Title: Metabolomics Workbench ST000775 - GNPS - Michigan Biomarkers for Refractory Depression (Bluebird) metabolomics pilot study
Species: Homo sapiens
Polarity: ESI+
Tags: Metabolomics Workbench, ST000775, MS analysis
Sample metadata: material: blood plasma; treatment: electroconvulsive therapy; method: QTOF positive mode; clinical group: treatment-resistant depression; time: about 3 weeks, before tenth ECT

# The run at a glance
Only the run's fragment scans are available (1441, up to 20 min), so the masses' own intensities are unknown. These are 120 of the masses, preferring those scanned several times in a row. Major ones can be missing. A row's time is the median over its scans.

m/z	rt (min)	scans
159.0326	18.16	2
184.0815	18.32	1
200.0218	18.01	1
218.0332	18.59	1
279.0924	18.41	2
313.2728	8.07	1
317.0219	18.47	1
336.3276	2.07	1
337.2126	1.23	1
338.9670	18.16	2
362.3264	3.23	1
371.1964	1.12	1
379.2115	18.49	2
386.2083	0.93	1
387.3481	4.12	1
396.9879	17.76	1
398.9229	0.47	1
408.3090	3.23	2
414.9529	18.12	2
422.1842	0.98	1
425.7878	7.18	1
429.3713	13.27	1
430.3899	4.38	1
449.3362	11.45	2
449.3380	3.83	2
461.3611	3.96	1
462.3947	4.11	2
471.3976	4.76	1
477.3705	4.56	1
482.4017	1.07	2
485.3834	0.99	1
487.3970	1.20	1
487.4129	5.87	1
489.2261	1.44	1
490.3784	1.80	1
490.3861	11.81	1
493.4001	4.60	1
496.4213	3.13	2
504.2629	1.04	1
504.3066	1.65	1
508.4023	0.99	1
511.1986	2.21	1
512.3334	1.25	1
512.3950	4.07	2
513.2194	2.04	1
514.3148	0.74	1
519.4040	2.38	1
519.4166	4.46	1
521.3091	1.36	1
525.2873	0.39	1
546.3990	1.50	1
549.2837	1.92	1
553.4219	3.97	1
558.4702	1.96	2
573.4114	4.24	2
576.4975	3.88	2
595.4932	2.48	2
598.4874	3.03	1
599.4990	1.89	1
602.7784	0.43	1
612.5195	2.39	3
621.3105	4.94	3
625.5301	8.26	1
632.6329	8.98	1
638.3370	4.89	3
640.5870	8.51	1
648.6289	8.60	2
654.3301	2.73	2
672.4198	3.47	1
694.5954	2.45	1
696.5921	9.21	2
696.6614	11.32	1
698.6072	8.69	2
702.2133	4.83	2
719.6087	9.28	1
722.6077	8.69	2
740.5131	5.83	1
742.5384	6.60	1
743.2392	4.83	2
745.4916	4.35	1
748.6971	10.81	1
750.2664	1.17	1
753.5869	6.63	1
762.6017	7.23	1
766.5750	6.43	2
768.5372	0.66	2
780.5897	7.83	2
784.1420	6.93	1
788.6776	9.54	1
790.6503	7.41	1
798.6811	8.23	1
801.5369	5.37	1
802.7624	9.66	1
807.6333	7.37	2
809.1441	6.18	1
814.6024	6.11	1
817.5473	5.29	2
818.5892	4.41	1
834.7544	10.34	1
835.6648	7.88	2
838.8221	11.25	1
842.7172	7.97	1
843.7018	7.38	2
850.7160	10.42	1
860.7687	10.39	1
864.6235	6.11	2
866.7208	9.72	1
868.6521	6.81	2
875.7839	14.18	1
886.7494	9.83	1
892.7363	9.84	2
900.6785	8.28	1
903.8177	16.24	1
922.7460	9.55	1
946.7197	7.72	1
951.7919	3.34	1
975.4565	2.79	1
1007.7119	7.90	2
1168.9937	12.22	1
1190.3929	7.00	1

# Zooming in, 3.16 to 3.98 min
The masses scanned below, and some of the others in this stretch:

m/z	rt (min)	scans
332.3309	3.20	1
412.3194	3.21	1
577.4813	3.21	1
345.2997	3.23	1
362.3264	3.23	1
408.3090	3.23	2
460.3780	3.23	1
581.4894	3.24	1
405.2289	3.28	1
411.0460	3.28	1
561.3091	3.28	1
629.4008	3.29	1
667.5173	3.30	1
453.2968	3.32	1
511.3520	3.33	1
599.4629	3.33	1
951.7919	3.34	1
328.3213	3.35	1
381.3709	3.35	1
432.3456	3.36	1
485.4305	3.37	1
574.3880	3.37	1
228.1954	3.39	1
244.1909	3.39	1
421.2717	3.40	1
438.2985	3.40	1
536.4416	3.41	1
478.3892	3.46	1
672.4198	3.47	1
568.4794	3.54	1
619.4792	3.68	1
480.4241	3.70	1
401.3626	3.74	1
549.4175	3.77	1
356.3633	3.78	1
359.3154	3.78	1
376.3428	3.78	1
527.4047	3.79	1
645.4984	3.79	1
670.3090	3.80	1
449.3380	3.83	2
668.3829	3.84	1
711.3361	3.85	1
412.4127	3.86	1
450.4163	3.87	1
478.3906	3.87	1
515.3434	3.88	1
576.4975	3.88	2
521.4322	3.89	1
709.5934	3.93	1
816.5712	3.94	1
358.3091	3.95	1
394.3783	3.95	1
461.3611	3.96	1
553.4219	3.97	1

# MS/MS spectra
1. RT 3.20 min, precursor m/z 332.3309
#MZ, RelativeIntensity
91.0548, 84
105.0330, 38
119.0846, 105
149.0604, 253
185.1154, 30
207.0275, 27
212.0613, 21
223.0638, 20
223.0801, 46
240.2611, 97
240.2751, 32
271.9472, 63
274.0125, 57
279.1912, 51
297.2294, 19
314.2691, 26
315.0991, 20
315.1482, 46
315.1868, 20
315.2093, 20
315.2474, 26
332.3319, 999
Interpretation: The ion is C23H42N+. A better scan would help confirm this.

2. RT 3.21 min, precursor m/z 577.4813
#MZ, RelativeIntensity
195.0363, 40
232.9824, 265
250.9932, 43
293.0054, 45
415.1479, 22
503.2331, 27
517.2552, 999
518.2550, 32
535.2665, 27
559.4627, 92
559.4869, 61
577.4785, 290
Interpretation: Tentative composition C36H65O5+. A better scan would help confirm this. Much of the strong signal is not assigned to this ion.

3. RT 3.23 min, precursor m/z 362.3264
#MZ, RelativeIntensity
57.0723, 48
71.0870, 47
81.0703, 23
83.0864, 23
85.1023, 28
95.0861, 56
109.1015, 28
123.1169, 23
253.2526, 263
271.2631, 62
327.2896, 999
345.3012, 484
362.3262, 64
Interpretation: Likely the lipid MG 17:0 (C20H40O4, [M+NH4]+).
Fragment ions:
  95.0861 C7H11+
  253.2526 C17H33O+
  271.2631 C17H35O2+ (loss of C3H9NO2)
  327.2896 C20H39O3+ (loss of H2O + NH3)
  345.3012 C20H41O4+ (loss of NH3)
  362.3262 C20H44NO4+ precursor

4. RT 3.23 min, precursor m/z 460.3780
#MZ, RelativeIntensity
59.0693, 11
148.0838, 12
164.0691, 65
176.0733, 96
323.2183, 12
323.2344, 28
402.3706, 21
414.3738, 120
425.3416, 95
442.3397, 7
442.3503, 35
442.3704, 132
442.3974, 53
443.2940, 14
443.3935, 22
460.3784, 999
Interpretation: The ion is C29H50NO3+.
Fragment ions:
  414.3738 C28H48NO+ (loss of CH2O2)
  425.3416 C29H45O2+ (loss of H2O + NH3)
  442.3704 C29H48NO2+ (loss of H2O)
  460.3784 C29H50NO3+ precursor

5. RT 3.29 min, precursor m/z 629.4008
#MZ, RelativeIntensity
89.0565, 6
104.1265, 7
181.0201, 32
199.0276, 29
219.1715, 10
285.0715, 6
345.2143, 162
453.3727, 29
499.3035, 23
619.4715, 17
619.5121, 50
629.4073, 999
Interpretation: The ion is C35H58NaO8+. Another ion of the same compound would help confirm this.

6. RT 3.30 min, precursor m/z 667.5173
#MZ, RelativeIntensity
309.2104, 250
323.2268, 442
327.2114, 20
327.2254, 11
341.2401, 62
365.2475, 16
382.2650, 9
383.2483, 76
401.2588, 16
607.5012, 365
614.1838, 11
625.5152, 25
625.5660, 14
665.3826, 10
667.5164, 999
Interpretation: Precursor loses C2H4O2 to 607.5012. Candidate ion formulas, none certain: C38H72N2O5P+, score 0.26. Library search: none.

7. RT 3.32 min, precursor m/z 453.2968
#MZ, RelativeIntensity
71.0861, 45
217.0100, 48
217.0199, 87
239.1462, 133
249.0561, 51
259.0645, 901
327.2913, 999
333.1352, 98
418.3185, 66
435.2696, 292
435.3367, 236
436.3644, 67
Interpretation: Tentative composition C22H46O7P+. A better scan would help confirm this.

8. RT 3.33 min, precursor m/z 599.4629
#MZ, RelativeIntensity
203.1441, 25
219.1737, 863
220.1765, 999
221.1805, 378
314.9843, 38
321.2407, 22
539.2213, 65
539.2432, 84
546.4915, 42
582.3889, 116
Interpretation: Tentative composition C36H64NaO5+. Another ion of the same compound would help confirm this.

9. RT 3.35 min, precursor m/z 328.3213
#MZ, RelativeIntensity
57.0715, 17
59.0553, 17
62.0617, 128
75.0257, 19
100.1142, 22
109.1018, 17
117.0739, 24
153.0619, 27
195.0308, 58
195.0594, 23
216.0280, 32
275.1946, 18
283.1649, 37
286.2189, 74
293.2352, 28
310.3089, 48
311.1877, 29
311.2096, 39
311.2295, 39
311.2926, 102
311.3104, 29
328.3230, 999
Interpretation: The ion is C20H42NO2+.

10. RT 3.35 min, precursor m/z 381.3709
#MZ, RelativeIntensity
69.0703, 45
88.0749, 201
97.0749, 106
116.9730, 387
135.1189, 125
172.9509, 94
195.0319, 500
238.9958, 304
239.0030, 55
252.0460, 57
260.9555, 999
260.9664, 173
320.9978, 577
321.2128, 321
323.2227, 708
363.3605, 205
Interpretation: Precursor loses H2O to 363.3605. Small ions: 88.0749 C4H10NO+. No formula scored well. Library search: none.

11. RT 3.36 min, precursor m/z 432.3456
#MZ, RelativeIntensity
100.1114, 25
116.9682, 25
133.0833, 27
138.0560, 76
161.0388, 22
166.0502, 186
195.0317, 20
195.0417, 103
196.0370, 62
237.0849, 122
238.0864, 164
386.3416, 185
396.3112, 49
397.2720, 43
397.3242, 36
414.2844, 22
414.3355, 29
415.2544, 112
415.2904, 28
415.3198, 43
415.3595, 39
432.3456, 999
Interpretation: Tentative composition C27H46NO3+.

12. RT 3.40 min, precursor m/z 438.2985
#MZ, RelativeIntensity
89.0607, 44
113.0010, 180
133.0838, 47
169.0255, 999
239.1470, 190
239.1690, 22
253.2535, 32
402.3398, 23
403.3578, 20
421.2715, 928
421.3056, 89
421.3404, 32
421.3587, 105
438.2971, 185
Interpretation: Precursor loses NH3 to 421.2715. Candidate ion formulas, none certain: C21H45NO6P+, score 0.68. Assuming C21H45NO6P+: assigned ions: 421.2715 C21H42O6P+, 169.0255 C4H10O5P+, 113.0010 CH6O4P+. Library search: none.

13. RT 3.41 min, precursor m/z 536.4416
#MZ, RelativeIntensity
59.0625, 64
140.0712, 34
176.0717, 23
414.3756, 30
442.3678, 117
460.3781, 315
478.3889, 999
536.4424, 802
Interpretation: Candidate ion formulas, none certain: C31H58N3O4+, score 0.32. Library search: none.

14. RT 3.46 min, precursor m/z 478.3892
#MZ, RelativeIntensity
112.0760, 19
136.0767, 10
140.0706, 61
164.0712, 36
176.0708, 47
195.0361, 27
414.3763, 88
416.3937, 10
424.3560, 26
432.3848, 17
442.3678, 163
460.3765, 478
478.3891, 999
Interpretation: The ion is C29H52NO4+.

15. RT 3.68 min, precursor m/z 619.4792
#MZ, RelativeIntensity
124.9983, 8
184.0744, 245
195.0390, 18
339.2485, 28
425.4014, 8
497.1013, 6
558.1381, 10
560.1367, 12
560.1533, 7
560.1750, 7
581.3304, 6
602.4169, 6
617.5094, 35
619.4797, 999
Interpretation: SM 28:1;O2, C33H67N2O6P, [M+H]+; sphingomyelin by its class-specific fragments. Only the total of carbons and double bonds is known.
Fragment ions:
  184.0744 C5H15NO4P+
  619.4797 C33H68N2O6P+ precursor

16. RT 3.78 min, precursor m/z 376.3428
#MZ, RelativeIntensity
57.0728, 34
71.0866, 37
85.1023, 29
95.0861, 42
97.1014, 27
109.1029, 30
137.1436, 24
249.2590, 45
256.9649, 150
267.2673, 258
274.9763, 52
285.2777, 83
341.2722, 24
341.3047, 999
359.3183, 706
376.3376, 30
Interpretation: C21H46NO4+; most likely C21H42O4 as [M+NH4]+. No structure assigned. Class: Glycerolipids.
Fragment ions:
  95.0861 C7H11+
  249.2590 C18H33+
  267.2673 C18H35O+
  341.3047 C21H41O3+ (loss of H2O + NH3)
  359.3183 C21H43O4+ (loss of NH3)

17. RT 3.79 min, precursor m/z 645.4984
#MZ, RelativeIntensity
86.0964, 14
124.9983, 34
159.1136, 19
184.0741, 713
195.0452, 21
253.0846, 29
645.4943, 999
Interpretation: [M+H]+ of SM 30:2;O2, C35H69N2O6P (rule-based lipid annotation).
Fragment ions:
  124.9983 C4HN2O3+
  184.0741 C5H15NO4P+
  253.0846 C9H18O6P+
  645.4943 C35H70N2O6P+ precursor

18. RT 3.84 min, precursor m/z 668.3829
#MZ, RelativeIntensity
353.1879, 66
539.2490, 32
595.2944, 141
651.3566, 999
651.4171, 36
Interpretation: Precursor loses NH3 to 651.3566. Candidate ion formulas, none certain: C44H50N3O3+, score 0.11. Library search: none.

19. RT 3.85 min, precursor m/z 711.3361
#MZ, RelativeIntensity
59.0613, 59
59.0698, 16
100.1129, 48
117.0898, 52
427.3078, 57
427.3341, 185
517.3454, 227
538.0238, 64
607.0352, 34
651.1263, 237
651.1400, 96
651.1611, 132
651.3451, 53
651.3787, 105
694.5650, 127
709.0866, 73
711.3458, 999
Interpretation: Small ions: 100.1129 C6H14N+, 59.0613 C2H7N2+. No formula scored well. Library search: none.

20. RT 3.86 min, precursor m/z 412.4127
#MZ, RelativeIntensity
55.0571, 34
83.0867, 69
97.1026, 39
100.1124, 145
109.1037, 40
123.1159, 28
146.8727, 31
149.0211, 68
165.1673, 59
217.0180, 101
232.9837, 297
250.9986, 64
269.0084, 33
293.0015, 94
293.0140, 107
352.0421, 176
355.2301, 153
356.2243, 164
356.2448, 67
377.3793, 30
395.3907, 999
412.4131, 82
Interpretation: Small ions: 100.1124 C6H14N+, 83.0867 C6H11+. Candidate ion formulas, none certain: C26H54NO2+, score 0.13. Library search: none.

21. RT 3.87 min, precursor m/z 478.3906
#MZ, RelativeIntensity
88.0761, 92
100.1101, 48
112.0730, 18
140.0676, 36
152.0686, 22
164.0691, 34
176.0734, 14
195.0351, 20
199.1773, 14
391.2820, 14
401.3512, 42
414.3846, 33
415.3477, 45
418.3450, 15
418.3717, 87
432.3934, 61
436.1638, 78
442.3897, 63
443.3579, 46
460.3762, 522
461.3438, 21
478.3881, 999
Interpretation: Precursor loses C2H4O2 to 418.3717. Small ions: 88.0761 C4H10NO+. No formula scored well. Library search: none.

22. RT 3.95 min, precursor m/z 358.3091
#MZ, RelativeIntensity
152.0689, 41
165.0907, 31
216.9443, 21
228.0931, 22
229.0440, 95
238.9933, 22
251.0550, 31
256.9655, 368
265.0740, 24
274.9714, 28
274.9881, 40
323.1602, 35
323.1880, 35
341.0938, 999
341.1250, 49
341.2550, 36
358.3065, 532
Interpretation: Tentative composition C22H41NNaO+. Another ion of the same compound would help confirm this. Much of the strong signal is not assigned to this ion.

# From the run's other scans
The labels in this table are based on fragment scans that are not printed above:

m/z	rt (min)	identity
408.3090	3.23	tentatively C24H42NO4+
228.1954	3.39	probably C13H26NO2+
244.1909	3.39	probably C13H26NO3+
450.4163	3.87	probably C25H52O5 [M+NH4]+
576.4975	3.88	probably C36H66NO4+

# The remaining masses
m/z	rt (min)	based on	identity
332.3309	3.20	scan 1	probably C23H42N+
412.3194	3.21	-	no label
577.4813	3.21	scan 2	tentatively C36H65O5+ (the spectrum may be mixed)
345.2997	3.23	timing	probably [M+H]+ of the molecule that gives 362.3264 (likely MG 17:0)
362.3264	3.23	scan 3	likely MG 17:0, C20H40O4 [M+NH4]+
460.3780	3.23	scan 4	C29H50NO3+
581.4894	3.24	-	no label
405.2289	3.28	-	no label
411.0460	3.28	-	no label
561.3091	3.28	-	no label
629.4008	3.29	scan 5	probably C35H58NaO8+
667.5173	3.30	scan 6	no label
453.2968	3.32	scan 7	tentatively C22H46O7P+
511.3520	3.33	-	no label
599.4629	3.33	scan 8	tentatively C36H64NaO5+
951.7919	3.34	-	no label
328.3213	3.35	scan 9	probably C20H42NO2+
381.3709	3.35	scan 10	no label
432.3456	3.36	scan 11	tentatively C27H46NO3+
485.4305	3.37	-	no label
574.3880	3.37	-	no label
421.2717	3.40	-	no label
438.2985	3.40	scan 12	no label
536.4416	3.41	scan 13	no label
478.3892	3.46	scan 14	probably C29H52NO4+
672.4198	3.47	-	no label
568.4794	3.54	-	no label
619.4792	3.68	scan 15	SM 28:1;O2, C33H67N2O6P [M+H]+
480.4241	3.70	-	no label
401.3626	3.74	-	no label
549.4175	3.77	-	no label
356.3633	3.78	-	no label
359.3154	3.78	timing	probably [M+H]+ of the molecule that gives 376.3428 (C21H42O4)
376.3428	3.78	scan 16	probably C21H42O4 [M+NH4]+
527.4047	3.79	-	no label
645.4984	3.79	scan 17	SM 30:2;O2, C35H69N2O6P [M+H]+
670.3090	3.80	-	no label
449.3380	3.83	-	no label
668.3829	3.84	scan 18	no label
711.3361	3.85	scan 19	no label
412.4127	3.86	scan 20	no label
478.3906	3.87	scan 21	no label
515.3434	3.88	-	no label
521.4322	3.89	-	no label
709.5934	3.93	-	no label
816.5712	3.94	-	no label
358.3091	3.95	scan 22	tentatively C22H41NNaO+ (the spectrum may be mixed)
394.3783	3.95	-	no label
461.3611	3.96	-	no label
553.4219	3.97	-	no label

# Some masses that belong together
- At 3.23 min, 2 masses probably come from one molecule, likely MG 17:0 (C20H40O4): 362.3264 [M+NH4]+ and 345.2997 [M+H]+.
- At 3.78 min, 2 masses probably come from one molecule, C21H42O4: 376.3428 [M+NH4]+ and 359.3154 [M+H]+.